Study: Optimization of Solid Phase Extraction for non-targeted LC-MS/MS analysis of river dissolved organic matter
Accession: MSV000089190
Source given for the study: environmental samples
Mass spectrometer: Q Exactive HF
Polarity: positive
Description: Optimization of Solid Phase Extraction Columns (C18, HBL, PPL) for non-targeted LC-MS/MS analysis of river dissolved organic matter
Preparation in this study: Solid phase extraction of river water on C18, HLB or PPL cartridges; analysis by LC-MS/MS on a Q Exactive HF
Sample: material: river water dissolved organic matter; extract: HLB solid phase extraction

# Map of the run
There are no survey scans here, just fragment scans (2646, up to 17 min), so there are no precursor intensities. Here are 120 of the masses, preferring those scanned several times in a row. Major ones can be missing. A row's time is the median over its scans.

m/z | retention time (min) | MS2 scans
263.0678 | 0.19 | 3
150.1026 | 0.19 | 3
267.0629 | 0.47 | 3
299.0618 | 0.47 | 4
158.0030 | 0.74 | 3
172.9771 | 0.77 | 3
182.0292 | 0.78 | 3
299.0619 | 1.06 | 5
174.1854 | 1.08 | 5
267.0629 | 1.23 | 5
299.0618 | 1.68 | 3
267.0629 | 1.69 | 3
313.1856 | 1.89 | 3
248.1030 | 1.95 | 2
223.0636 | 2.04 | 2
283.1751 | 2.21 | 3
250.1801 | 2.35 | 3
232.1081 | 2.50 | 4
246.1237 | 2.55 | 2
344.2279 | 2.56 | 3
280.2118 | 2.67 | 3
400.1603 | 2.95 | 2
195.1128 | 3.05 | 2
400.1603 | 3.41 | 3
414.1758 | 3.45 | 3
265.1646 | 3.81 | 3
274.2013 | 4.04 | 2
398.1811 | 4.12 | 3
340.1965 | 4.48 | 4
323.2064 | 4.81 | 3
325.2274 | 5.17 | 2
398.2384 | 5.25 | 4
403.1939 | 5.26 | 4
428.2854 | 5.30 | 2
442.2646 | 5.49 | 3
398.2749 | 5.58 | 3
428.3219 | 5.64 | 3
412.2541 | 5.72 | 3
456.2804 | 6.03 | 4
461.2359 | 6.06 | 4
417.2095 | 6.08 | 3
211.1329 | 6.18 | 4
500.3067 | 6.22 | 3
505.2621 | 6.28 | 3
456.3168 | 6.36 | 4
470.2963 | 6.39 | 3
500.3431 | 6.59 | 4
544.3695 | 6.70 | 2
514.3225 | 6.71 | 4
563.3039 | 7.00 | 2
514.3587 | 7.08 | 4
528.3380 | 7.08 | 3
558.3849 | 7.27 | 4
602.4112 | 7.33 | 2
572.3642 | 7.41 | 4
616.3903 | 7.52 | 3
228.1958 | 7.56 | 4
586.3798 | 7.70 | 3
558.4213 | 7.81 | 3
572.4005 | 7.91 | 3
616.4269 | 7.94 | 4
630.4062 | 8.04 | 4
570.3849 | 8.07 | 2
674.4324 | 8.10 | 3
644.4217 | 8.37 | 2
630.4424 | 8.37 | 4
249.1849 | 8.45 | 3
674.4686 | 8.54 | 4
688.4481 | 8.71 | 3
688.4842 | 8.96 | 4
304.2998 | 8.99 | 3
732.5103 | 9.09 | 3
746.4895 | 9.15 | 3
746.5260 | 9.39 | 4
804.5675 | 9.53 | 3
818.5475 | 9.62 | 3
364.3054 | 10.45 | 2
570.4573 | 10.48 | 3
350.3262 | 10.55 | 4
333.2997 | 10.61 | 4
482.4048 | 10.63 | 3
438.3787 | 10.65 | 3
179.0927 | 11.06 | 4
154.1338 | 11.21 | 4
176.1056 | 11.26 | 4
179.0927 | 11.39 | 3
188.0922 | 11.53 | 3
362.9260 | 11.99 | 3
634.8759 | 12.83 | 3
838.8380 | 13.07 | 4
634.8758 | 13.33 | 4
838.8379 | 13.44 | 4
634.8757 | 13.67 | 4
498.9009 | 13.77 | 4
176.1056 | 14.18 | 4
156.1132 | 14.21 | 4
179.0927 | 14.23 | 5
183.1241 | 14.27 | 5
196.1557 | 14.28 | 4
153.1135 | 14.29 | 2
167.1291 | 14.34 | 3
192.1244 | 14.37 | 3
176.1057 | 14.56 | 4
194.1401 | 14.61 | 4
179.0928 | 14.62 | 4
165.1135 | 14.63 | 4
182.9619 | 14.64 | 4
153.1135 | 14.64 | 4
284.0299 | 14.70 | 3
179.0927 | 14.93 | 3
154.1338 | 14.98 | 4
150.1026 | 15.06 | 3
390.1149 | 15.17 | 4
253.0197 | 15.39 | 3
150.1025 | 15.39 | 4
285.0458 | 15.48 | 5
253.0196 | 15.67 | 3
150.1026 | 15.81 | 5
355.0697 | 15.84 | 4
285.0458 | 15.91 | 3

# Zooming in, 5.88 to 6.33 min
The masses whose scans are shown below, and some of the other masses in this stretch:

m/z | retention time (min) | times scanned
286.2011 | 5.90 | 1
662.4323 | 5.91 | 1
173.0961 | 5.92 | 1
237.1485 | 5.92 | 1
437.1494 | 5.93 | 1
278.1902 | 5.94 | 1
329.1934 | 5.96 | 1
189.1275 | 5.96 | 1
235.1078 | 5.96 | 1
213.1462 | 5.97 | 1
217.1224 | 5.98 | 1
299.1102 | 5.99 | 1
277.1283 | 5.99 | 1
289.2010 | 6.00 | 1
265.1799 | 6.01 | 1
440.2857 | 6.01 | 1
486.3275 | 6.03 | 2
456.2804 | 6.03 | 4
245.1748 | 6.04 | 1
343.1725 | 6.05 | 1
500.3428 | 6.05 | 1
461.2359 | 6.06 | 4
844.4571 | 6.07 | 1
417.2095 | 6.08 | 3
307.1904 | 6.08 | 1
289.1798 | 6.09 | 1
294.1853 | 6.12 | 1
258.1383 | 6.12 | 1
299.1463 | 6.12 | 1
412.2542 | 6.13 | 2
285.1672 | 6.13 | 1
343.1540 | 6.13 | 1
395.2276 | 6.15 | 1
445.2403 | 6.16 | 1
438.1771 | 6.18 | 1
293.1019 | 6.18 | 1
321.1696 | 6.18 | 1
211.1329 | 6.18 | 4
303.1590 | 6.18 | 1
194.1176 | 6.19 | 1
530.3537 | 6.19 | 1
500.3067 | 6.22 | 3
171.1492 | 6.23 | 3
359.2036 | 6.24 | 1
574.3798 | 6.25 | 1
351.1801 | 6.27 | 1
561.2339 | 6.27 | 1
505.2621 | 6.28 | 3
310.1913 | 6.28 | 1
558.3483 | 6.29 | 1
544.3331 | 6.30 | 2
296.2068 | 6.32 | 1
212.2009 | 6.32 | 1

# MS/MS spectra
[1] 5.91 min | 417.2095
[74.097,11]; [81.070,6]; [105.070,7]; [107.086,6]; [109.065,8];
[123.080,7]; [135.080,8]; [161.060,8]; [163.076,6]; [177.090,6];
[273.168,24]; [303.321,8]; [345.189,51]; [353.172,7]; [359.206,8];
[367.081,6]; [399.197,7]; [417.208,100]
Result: C18H34NaO9+; most likely C18H34O9 as [M+Na]+. No structure assigned. This scan alone may not settle the call. (p = 0.81).
Possible structures for C18H34O9 [M+Na]+ (probability): C=CCOCCOCCOCCOCCOCCOCCOCCC(=O)O (0.15); other (0.85)
Assigned peaks: 81.070 C6H9+; 105.070 C8H9+; 107.086 C8H11+; 109.065 C7H9O+; 123.080 C8H11O+; 135.080 C9H11O+; 161.060 C10H9O2+; 163.076 C10H11O2+; 177.090 C11H13O2+; 273.168 C12H26NaO5+; 345.189 C15H30NaO7+ (loss of C3H4O2); 417.208 C18H34NaO9+ (precursor)

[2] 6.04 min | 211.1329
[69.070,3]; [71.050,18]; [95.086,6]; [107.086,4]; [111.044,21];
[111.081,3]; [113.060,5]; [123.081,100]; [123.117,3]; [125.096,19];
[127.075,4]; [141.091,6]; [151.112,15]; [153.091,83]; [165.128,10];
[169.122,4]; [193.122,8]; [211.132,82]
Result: Ion formula C12H19O3+; adduct and structure open. (p = 1.00).
Assigned peaks: 71.050 C4H7O+; 95.086 C7H11+; 107.086 C8H11+; 111.044 C6H7O2+; 113.060 C6H9O2+ (loss of C6H10O); 123.081 C8H11O+ (loss of C4H8O2); 125.096 C8H13O+ (loss of C4H6O2); 141.091 C8H13O2+ (loss of C4H6O); 151.112 C10H15O+ (loss of C2H4O2); 153.091 C9H13O2+ (loss of C3H6O); 165.128 C11H17O+ (loss of CH2O2); 193.122 C12H17O2+ (loss of H2O); 211.132 C12H19O3+ (precursor)

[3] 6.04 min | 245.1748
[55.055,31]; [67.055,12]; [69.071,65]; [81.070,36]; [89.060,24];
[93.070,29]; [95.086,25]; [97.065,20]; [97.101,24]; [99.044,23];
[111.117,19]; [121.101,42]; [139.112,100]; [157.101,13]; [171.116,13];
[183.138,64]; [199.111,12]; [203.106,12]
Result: Ion formula C13H25O4+; adduct and structure open. (p = 1.00).
Assigned peaks: 55.055 C4H7+; 67.055 C5H7+; 69.071 C5H9+; 81.070 C6H9+; 89.060 C4H9O2+; 93.070 C7H9+; 95.086 C7H11+; 97.065 C6H9O+; 97.101 C7H13+; 99.044 C5H7O2+; 111.117 C8H15+; 121.101 C9H13+; 139.112 C9H15O+; 157.101 C12H13+; 183.138 C11H19O2+ (loss of C2H6O2)

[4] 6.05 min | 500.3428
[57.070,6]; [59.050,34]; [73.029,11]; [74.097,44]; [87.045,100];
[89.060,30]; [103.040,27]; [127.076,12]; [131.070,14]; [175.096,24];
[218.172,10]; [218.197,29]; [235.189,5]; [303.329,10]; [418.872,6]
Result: Ion formula C23H50NO10+; adduct and structure open. (p = 0.94).
Assigned peaks: 57.070 C4H9+; 59.050 C3H7O+; 73.029 C3H5O2+; 87.045 C4H7O2+; 89.060 C4H9O2+; 103.040 C4H7O3+; 127.076 C7H11O2+; 131.070 C6H11O3+; 175.096 C8H15O4+

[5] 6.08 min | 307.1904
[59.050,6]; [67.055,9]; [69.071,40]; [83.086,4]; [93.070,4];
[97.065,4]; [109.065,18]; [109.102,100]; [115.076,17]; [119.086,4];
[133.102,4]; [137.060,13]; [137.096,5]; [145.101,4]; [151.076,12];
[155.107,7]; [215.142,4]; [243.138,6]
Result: Ion formula C18H27O4+; adduct and structure open. (p = 0.98).
Possible structures for C18H26O4 [M+H]+ (probability): CC(=O)C=CC=C(C)C(=O)CC12OC1(C)CC(O)CC2(C)C (0.11); other (0.89)
Assigned peaks: 59.050 C3H7O+; 67.055 C5H7+; 69.071 C5H9+; 109.065 C7H9O+; 109.102 C8H13+; 115.076 C6H11O2+; 119.086 C9H11+; 137.060 C8H9O2+; 137.096 C9H13O+; 145.101 C11H13+; 151.076 C9H11O2+; 155.107 C9H15O2+; 243.138 C16H19O2+

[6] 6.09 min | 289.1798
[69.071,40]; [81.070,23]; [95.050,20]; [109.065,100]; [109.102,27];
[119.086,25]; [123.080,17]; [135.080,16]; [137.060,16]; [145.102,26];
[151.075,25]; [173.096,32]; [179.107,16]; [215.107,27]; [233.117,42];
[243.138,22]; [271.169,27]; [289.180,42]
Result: Ion formula C18H25O3+; adduct and structure open. (p = 1.00).
Assigned peaks: 69.071 C5H9+; 81.070 C6H9+; 95.050 C6H7O+; 109.065 C7H9O+; 109.102 C8H13+; 119.086 C9H11+; 123.080 C8H11O+; 135.080 C9H11O+; 137.060 C8H9O2+; 145.102 C11H13+; 151.075 C9H11O2+; 173.096 C12H13O+; 179.107 C11H15O2+; 215.107 C14H15O2+ (loss of C4H10O); 233.117 C14H17O3+ (loss of C4H8); 243.138 C16H19O2+ (loss of C2H6O); 271.169 C18H23O2+ (loss of H2O); 289.180 C18H25O3+ (precursor)

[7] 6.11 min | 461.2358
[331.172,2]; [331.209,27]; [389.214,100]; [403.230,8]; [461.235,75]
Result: C20H38NaO10+; most likely C20H38O10 as [M+Na]+. No structure assigned. (p = 0.98).
Possible structures for C20H38O10 [M+Na]+ (probability): CC(COC(C)COC(C)COC(C)COC(C)COC(C)C(=O)O)OCC(=O)O (in silico) (0.12); C=CCOCCOCCOCCOCCOCCOCCOCCOCCC(=O)O (0.07); other (0.81)
Assigned peaks: 331.209 C15H32NaO6+; 389.214 C17H34NaO8+ (loss of C3H4O2); 403.230 C18H36NaO8+ (loss of C2H2O2); 461.235 C20H38NaO10+ (precursor)

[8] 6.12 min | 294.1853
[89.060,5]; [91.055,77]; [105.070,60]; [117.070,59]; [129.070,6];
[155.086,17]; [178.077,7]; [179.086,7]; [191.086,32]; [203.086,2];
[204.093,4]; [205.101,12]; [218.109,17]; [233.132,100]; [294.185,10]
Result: Ion formula C20H24NO+; adduct and structure open. (p = 1.00).
Assigned peaks: 91.055 C7H7+; 105.070 C8H9+; 117.070 C9H9+; 129.070 C10H9+; 155.086 C12H11+; 179.086 C14H11+; 191.086 C15H11+; 205.101 C16H13+ (loss of C4H11NO); 218.109 C17H14+•; 233.132 C18H17+ (loss of C2H7NO); 294.185 C20H24NO+ (precursor)

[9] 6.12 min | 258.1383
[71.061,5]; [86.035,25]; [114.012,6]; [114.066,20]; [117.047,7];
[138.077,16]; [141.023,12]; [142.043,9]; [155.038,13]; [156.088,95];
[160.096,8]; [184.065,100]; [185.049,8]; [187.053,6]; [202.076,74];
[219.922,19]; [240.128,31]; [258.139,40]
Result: C10H19N5OS, seen as [M+H]+. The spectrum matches Terbutrynesulfoxide, c1(NCC)nc(NC(C)(C)C)nc(S(C)=O)n1 (MSI level 2). Stereochemistry is not determined.
Assigned peaks: 114.066 C4H8N3O+; 138.077 C5H8N5+; 141.023 C4H5N4S+; 142.043 C5H8N3S+; 155.038 C5H7N4S+; 156.088 C5H10N5O+; 184.065 C6H10N5S+ (loss of C4H10O); 185.049 C6H9N4OS+ (loss of C4H11N); 202.076 C6H12N5OS+ (loss of C4H8); 240.128 C10H18N5S+ (loss of H2O); 258.139 C10H20N5OS+ (precursor)

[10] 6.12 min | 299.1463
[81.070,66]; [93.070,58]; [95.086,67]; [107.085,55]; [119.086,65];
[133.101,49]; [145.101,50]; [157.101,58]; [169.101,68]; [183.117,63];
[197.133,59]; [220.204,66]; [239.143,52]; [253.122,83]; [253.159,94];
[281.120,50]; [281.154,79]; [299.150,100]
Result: Ion formula probably C19H23OS+. This spectrum alone may not be enough to confirm it. (p = 0.77).
Assigned peaks: 81.070 C6H9+; 93.070 C7H9+; 95.086 C7H11+; 107.085 C8H11+; 119.086 C9H11+; 133.101 C10H13+; 145.101 C11H13+; 157.101 C12H13+; 169.101 C13H13+; 183.117 C14H15+; 197.133 C15H17+; 239.143 C17H19O+ (loss of C2H4S); 253.159 C18H21O+ (loss of CH2S); 299.150 C19H23OS+ (precursor)

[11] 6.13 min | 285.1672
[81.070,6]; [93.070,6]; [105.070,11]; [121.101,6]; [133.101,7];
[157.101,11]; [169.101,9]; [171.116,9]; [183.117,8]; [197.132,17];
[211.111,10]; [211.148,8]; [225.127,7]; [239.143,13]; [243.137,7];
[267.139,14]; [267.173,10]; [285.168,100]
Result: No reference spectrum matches. No confident formula. Small ions: 169.101 C13H13+, 157.101 C12H13+, 121.101 C9H13+, 105.070 C8H9+, 93.070 C7H9+, 81.070 C6H9+.

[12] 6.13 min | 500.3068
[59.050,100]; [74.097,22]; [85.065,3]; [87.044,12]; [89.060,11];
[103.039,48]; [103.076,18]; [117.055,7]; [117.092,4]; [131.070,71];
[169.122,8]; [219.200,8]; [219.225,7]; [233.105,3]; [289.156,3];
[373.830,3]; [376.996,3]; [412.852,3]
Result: Ion formula C22H46NO11+; adduct and structure open. (p = 0.99). Class: Carboxylic acids and derivatives.
Assigned peaks: 59.050 C3H7O+; 87.044 C4H7O2+; 89.060 C4H9O2+; 103.039 C4H7O3+; 103.076 C5H11O2+; 117.055 C5H9O3+; 131.070 C6H11O3+; 169.122 C10H17O2+

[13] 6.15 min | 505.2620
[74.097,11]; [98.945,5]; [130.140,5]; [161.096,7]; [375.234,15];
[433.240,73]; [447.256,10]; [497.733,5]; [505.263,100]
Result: C22H42NaO11+; most likely C22H42O11 as [M+Na]+. No structure assigned. (p = 0.87).
Possible structures for C22H42O11 [M+Na]+ (probability): C=CCOCCOCCOCCOCCOCCOCCOCCOCCOCCC(=O)O (0.46); O=C(O)CCOCCOCCOCCOCCOCCOCCOCCOC1CCCCO1 (0.06); other (0.48)
Assigned peaks: 161.096 C11H13O+; 433.240 C19H38NaO9+ (loss of C3H4O2); 447.256 C20H40NaO9+ (loss of C2H2O2); 505.263 C22H42NaO11+ (precursor)

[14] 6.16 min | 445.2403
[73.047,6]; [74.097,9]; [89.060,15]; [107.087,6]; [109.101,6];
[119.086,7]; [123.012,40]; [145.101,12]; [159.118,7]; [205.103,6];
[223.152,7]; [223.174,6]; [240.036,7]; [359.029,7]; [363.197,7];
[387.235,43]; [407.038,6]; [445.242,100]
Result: Ion formula probably C20H38NaO9+. Another ion of the same compound would help confirm this.

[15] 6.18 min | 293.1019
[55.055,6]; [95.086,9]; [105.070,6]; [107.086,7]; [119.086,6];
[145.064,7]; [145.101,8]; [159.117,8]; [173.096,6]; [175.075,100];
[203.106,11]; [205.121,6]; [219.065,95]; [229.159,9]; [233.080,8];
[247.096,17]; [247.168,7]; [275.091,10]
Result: Ion formula C15H17O6+; adduct and structure open. (p = 0.99).
Assigned peaks: 55.055 C4H7+; 95.086 C7H11+; 105.070 C8H9+; 107.086 C8H11+; 119.086 C9H11+; 145.064 C10H9O+; 145.101 C11H13+; 159.117 C12H15+; 173.096 C12H13O+; 175.075 C11H11O2+; 203.106 C13H15O2+ (loss of C2H2O4); 219.065 C12H11O4+ (loss of C3H6O2); 233.080 C13H13O4+ (loss of C2H4O2); 247.096 C14H15O4+ (loss of CH2O2); 275.091 C15H15O5+ (loss of H2O)

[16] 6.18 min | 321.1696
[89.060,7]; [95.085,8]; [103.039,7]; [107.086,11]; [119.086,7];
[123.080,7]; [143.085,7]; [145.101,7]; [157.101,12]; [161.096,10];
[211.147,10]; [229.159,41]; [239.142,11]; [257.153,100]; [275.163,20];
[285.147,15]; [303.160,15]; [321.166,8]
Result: C18H25O5+; most likely C18H24O5 as [M+H]+. No structure assigned. (p = 0.86).
Assigned peaks: 95.085 C7H11+; 103.039 C4H7O3+; 107.086 C8H11+; 119.086 C9H11+; 123.080 C8H11O+; 143.085 C11H11+; 145.101 C11H13+; 157.101 C12H13+; 161.096 C11H13O+; 229.159 C16H21O+ (loss of C2H4O4); 239.142 C17H19O+; 257.153 C17H21O2+ (loss of CH2O2 + H2O); 303.160 C18H23O4+ (loss of H2O)

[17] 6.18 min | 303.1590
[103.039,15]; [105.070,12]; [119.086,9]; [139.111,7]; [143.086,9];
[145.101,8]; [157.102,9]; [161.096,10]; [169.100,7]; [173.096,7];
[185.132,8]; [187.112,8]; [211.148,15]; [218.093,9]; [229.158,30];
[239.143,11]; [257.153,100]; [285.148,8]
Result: Comes out with scan 16, and together they fit one molecule, C18H24O5, as [M+H]+ there and [M+H-H2O]+ here. The ion is then C18H23O4+.
Possible structures for C18H22O4 [M+H]+ (probability): CCc1oc(=O)cc2c1CC1OC(=O)C3(C)CCCC2(C)C13 (in silico) (0.18); CC12CCCC1=C1OC(=O)C3CC(=O)C4OC4C3(C)C1CC2 (0.10); other (0.72)
Assigned peaks: 103.039 C4H7O3+; 105.070 C8H9+; 119.086 C9H11+; 143.086 C11H11+; 145.101 C11H13+; 157.102 C12H13+; 161.096 C11H13O+; 169.100 C13H13+; 173.096 C12H13O+; 185.132 C14H17+; 187.112 C13H15O+; 211.148 C16H19+ (loss of C2H4O4); 229.158 C16H21O+ (loss of C2H2O3); 239.143 C17H19O+ (loss of CH2O2 + H2O); 257.153 C17H21O2+ (loss of CH2O2); 285.148 C18H21O3+ (loss of H2O)

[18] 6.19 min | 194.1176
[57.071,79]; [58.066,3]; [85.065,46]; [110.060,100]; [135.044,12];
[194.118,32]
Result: C11H16NO2+; most likely C11H15NO2 as [M+H]+. No structure assigned. (p = 0.99).
Possible structures for C11H15NO2 [M+H]+ (probability): N-(2-hydroxyphenyl)-3-methylbutanamide, CC(C)CC(=O)Nc1ccccc1O (0.10); other (0.90)
Assigned peaks: 57.071 C4H9+; 85.065 C5H9O+; 110.060 C6H8NO+ (loss of C5H8O); 135.044 C8H7O2+ (loss of C3H9N); 194.118 C11H16NO2+ (precursor)

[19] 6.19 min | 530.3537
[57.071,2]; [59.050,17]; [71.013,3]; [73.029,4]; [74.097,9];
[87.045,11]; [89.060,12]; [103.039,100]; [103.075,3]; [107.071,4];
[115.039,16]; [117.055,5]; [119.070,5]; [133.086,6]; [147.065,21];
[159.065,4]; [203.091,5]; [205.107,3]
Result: C24H52NO11+; most likely C24H48O11 as [M+NH4]+. No structure assigned. (p = 0.99). Class: Carboxylic acids and derivatives.
Possible structures for C24H48O11 [M+NH4]+ (probability): CCOCCOCCOCCOCCOCCOCCOCCOCCOCC(=O)OC(C)(C)C (0.18); COCCOCCOCCOCCOCCOCCOCCOCCOCCC(=O)OC(C)(C)C (0.03); other (0.79)
Assigned peaks: 59.050 C3H7O+; 73.029 C3H5O2+; 87.045 C4H7O2+; 89.060 C4H9O2+; 103.039 C4H7O3+; 115.039 C5H7O3+; 117.055 C5H9O3+; 119.070 C5H11O3+; 133.086 C6H13O3+; 147.065 C6H11O4+; 203.091 C9H15O5+

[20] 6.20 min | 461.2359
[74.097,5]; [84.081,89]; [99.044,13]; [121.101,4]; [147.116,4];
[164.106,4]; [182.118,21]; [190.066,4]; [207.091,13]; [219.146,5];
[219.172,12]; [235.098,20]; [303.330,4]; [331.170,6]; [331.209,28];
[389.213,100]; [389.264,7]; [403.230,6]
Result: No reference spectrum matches. No confident formula. Small ions: 99.044 C5H7O2+, 84.081 C5H10N+, 74.097 C4H12N+.

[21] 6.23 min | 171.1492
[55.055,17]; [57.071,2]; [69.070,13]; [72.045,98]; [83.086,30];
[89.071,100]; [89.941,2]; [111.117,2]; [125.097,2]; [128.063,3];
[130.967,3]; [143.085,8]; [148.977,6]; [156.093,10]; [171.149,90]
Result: C9H19N2O+; most likely C9H18N2O as [M+H]+. No structure assigned. (p = 0.89).
Possible structures for C9H18N2O [M+H]+ (probability): 3-Cyclohexyl-1,1-dimethylurea, CN(C)C(=O)NC1CCCCC1 (0.23); other (0.77)
Assigned peaks: 55.055 C4H7+; 69.070 C5H9+; 72.045 C3H6NO+ (loss of C6H13N); 83.086 C6H11+ (loss of C3H8N2O); 89.071 C3H9N2O+ (loss of C6H10); 171.149 C9H19N2O+ (precursor)

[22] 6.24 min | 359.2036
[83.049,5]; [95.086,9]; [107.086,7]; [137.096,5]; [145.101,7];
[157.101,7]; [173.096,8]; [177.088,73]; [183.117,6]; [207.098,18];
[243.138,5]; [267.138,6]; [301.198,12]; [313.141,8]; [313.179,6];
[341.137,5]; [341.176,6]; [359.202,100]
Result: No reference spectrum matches. No confident formula. Small ions: 157.101 C12H13+, 145.101 C11H13+, 137.096 C9H13O+, 107.086 C8H11+, 95.086 C7H11+, 83.049 C5H7O+.

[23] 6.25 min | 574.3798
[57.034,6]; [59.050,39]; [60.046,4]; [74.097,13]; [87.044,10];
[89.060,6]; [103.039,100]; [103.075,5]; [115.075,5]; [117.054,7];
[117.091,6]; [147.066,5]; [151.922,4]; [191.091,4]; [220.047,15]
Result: C26H56NO12+; most likely C26H52O12 as [M+NH4]+. No structure assigned. (p = 0.94).
Assigned peaks: 57.034 C3H5O+; 59.050 C3H7O+; 87.044 C4H7O2+; 89.060 C4H9O2+; 103.039 C4H7O3+; 103.075 C5H11O2+; 115.075 C6H11O2+; 117.054 C5H9O3+; 117.091 C6H13O2+; 147.066 C6H11O4+

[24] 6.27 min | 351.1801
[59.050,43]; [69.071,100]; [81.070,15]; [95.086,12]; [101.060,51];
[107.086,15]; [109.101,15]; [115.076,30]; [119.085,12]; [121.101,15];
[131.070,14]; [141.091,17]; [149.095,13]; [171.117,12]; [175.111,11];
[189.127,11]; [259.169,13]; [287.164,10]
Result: C19H27O6+; most likely C19H26O6 as [M+H]+. No structure assigned. (p = 0.84).
Assigned peaks: 59.050 C3H7O+; 69.071 C5H9+; 81.070 C6H9+; 95.086 C7H11+; 101.060 C5H9O2+; 107.086 C8H11+; 109.101 C8H13+; 115.076 C6H11O2+; 119.085 C9H11+; 121.101 C9H13+; 131.070 C6H11O3+; 141.091 C8H13O2+; 171.117 C13H15+; 175.111 C12H15O+; 189.127 C13H17O+; 259.169 C17H23O2+ (loss of C2H4O4); 287.164 C18H23O3+ (loss of CH2O2 + H2O)

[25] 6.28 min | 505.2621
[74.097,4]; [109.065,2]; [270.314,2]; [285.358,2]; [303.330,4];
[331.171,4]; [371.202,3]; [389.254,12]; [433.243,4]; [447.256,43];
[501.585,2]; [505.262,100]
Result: C22H42NaO11+; most likely C22H42O11 as [M+Na]+. No structure assigned. This scan alone may not settle the call. (p = 0.92).
Possible structures for C22H42O11 [M+Na]+ (probability): C=CCOCCOCCOCCOCCOCCOCCOCCOCCOCCC(=O)O (0.38); CCCCCC(=O)OCCOCCOCCOCCOCCOCCOCCOCC(=O)O (0.15); O=C(O)CCOCCOCCOCCOCCOCCOCCOCCOC1CCCCO1 (0.07); other (0.40)
Assigned peaks: 109.065 C7H9O+; 389.254 C20H37O7+; 433.243 C21H37O9+; 447.256 C20H40NaO9+ (loss of C2H2O2); 505.262 C22H42NaO11+ (precursor)

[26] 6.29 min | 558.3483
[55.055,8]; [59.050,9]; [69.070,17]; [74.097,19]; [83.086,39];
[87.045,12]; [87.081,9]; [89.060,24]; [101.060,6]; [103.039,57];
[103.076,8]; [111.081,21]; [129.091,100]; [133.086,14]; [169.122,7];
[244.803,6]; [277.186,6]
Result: Ion formula probably C25H52NO12+. (p = 0.70).
Assigned peaks: 55.055 C4H7+; 59.050 C3H7O+; 69.070 C5H9+; 74.097 C4H12N+; 83.086 C6H11+; 87.045 C4H7O2+; 87.081 C5H11O+; 89.060 C4H9O2+; 101.060 C5H9O2+; 103.039 C4H7O3+; 103.076 C5H11O2+; 111.081 C7H11O+; 129.091 C7H13O2+; 133.086 C6H13O3+; 169.122 C10H17O2+

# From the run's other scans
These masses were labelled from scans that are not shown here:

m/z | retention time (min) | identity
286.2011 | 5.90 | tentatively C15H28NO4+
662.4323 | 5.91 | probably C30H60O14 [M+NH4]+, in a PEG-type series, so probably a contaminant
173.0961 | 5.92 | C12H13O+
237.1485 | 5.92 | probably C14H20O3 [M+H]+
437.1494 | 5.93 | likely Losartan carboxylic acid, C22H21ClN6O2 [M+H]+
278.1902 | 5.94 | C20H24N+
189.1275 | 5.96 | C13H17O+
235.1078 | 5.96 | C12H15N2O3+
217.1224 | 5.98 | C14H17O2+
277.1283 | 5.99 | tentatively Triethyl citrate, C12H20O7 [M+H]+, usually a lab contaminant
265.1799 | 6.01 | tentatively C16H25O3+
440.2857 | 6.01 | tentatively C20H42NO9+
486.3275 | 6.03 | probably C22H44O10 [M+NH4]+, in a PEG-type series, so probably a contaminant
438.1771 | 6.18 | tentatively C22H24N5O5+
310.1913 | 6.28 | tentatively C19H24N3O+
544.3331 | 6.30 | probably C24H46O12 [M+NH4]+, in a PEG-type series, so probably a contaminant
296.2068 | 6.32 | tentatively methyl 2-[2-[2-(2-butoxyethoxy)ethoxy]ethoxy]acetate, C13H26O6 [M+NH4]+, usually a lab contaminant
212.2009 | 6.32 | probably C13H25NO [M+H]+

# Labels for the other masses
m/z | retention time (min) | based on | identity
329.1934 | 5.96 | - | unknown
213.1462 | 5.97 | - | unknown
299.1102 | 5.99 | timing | probably [M+Na]+ of the molecule that gives 277.1283 (tentatively Triethyl citrate), usually a lab contaminant
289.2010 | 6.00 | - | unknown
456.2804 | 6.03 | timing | probably [M+NH4]+ of the molecule that gives 461.2359 (C20H38O10)
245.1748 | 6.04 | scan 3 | C13H25O4+
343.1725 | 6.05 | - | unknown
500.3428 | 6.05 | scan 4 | C23H50NO10+, in a PEG-type series, so probably a contaminant
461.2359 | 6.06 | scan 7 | probably C20H38O10 [M+Na]+
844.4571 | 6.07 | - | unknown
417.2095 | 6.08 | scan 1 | probably C18H34O9 [M+Na]+
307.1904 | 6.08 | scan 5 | C18H27O4+
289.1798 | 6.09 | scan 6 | C18H25O3+
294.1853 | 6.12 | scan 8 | C20H24NO+
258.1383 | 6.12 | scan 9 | putatively Terbutrynesulfoxide, C10H19N5OS [M+H]+
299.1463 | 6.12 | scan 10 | tentatively C19H23OS+
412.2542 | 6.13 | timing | probably [M+NH4]+ of the molecule that gives 417.2095 (C18H34O9)
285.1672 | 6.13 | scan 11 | unknown
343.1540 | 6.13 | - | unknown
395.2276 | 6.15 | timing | probably [M+H]+ of the molecule that gives 417.2095 (C18H34O9)
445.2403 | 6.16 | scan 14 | tentatively C20H38NaO9+
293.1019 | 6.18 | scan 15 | C15H17O6+
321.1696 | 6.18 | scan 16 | probably C18H24O5 [M+H]+
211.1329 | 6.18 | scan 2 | C12H19O3+
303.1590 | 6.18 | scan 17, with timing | probably [M+H-H2O]+ of the molecule that gives 321.1696 (C18H24O5)
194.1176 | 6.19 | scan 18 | probably C11H15NO2 [M+H]+
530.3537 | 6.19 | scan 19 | probably C24H48O11 [M+NH4]+, in a PEG-type series, so probably a contaminant
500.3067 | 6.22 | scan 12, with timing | probably [M+NH4]+ of the molecule that gives 505.2621 (C22H42O11)
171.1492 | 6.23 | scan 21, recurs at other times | probably C9H18N2O [M+H]+ (perhaps background, or a peak's tail)
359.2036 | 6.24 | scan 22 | unknown
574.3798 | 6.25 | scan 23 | probably C26H52O12 [M+NH4]+, in a PEG-type series, so probably a contaminant
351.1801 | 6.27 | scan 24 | probably C19H26O6 [M+H]+
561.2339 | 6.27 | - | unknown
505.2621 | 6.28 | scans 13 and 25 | probably C22H42O11 [M+Na]+
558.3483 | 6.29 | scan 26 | tentatively C25H52NO12+, in a PEG-type series, so probably a contaminant

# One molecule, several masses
- At 5.99 min, 2 masses probably come from one molecule, tentatively Triethyl citrate (C12H20O7), usually a lab contaminant: 277.1283 [M+H]+ and 299.1102 [M+Na]+.
- At 6.06 min, 2 masses probably come from one molecule, C20H38O10: 461.2359 [M+Na]+ and 456.2804 [M+NH4]+.
- At 6.08 min, 3 masses probably come from one molecule, C18H34O9: 417.2095 [M+Na]+, 395.2276 [M+H]+ and 412.2542 [M+NH4]+.
- At 6.18 min, 2 masses probably come from one molecule, C18H24O5: 321.1696 [M+H]+ and 303.1590 [M+H-H2O]+.
- At 6.28 min, 2 masses probably come from one molecule, C22H42O11: 505.2621 [M+Na]+ and 500.3067 [M+NH4]+.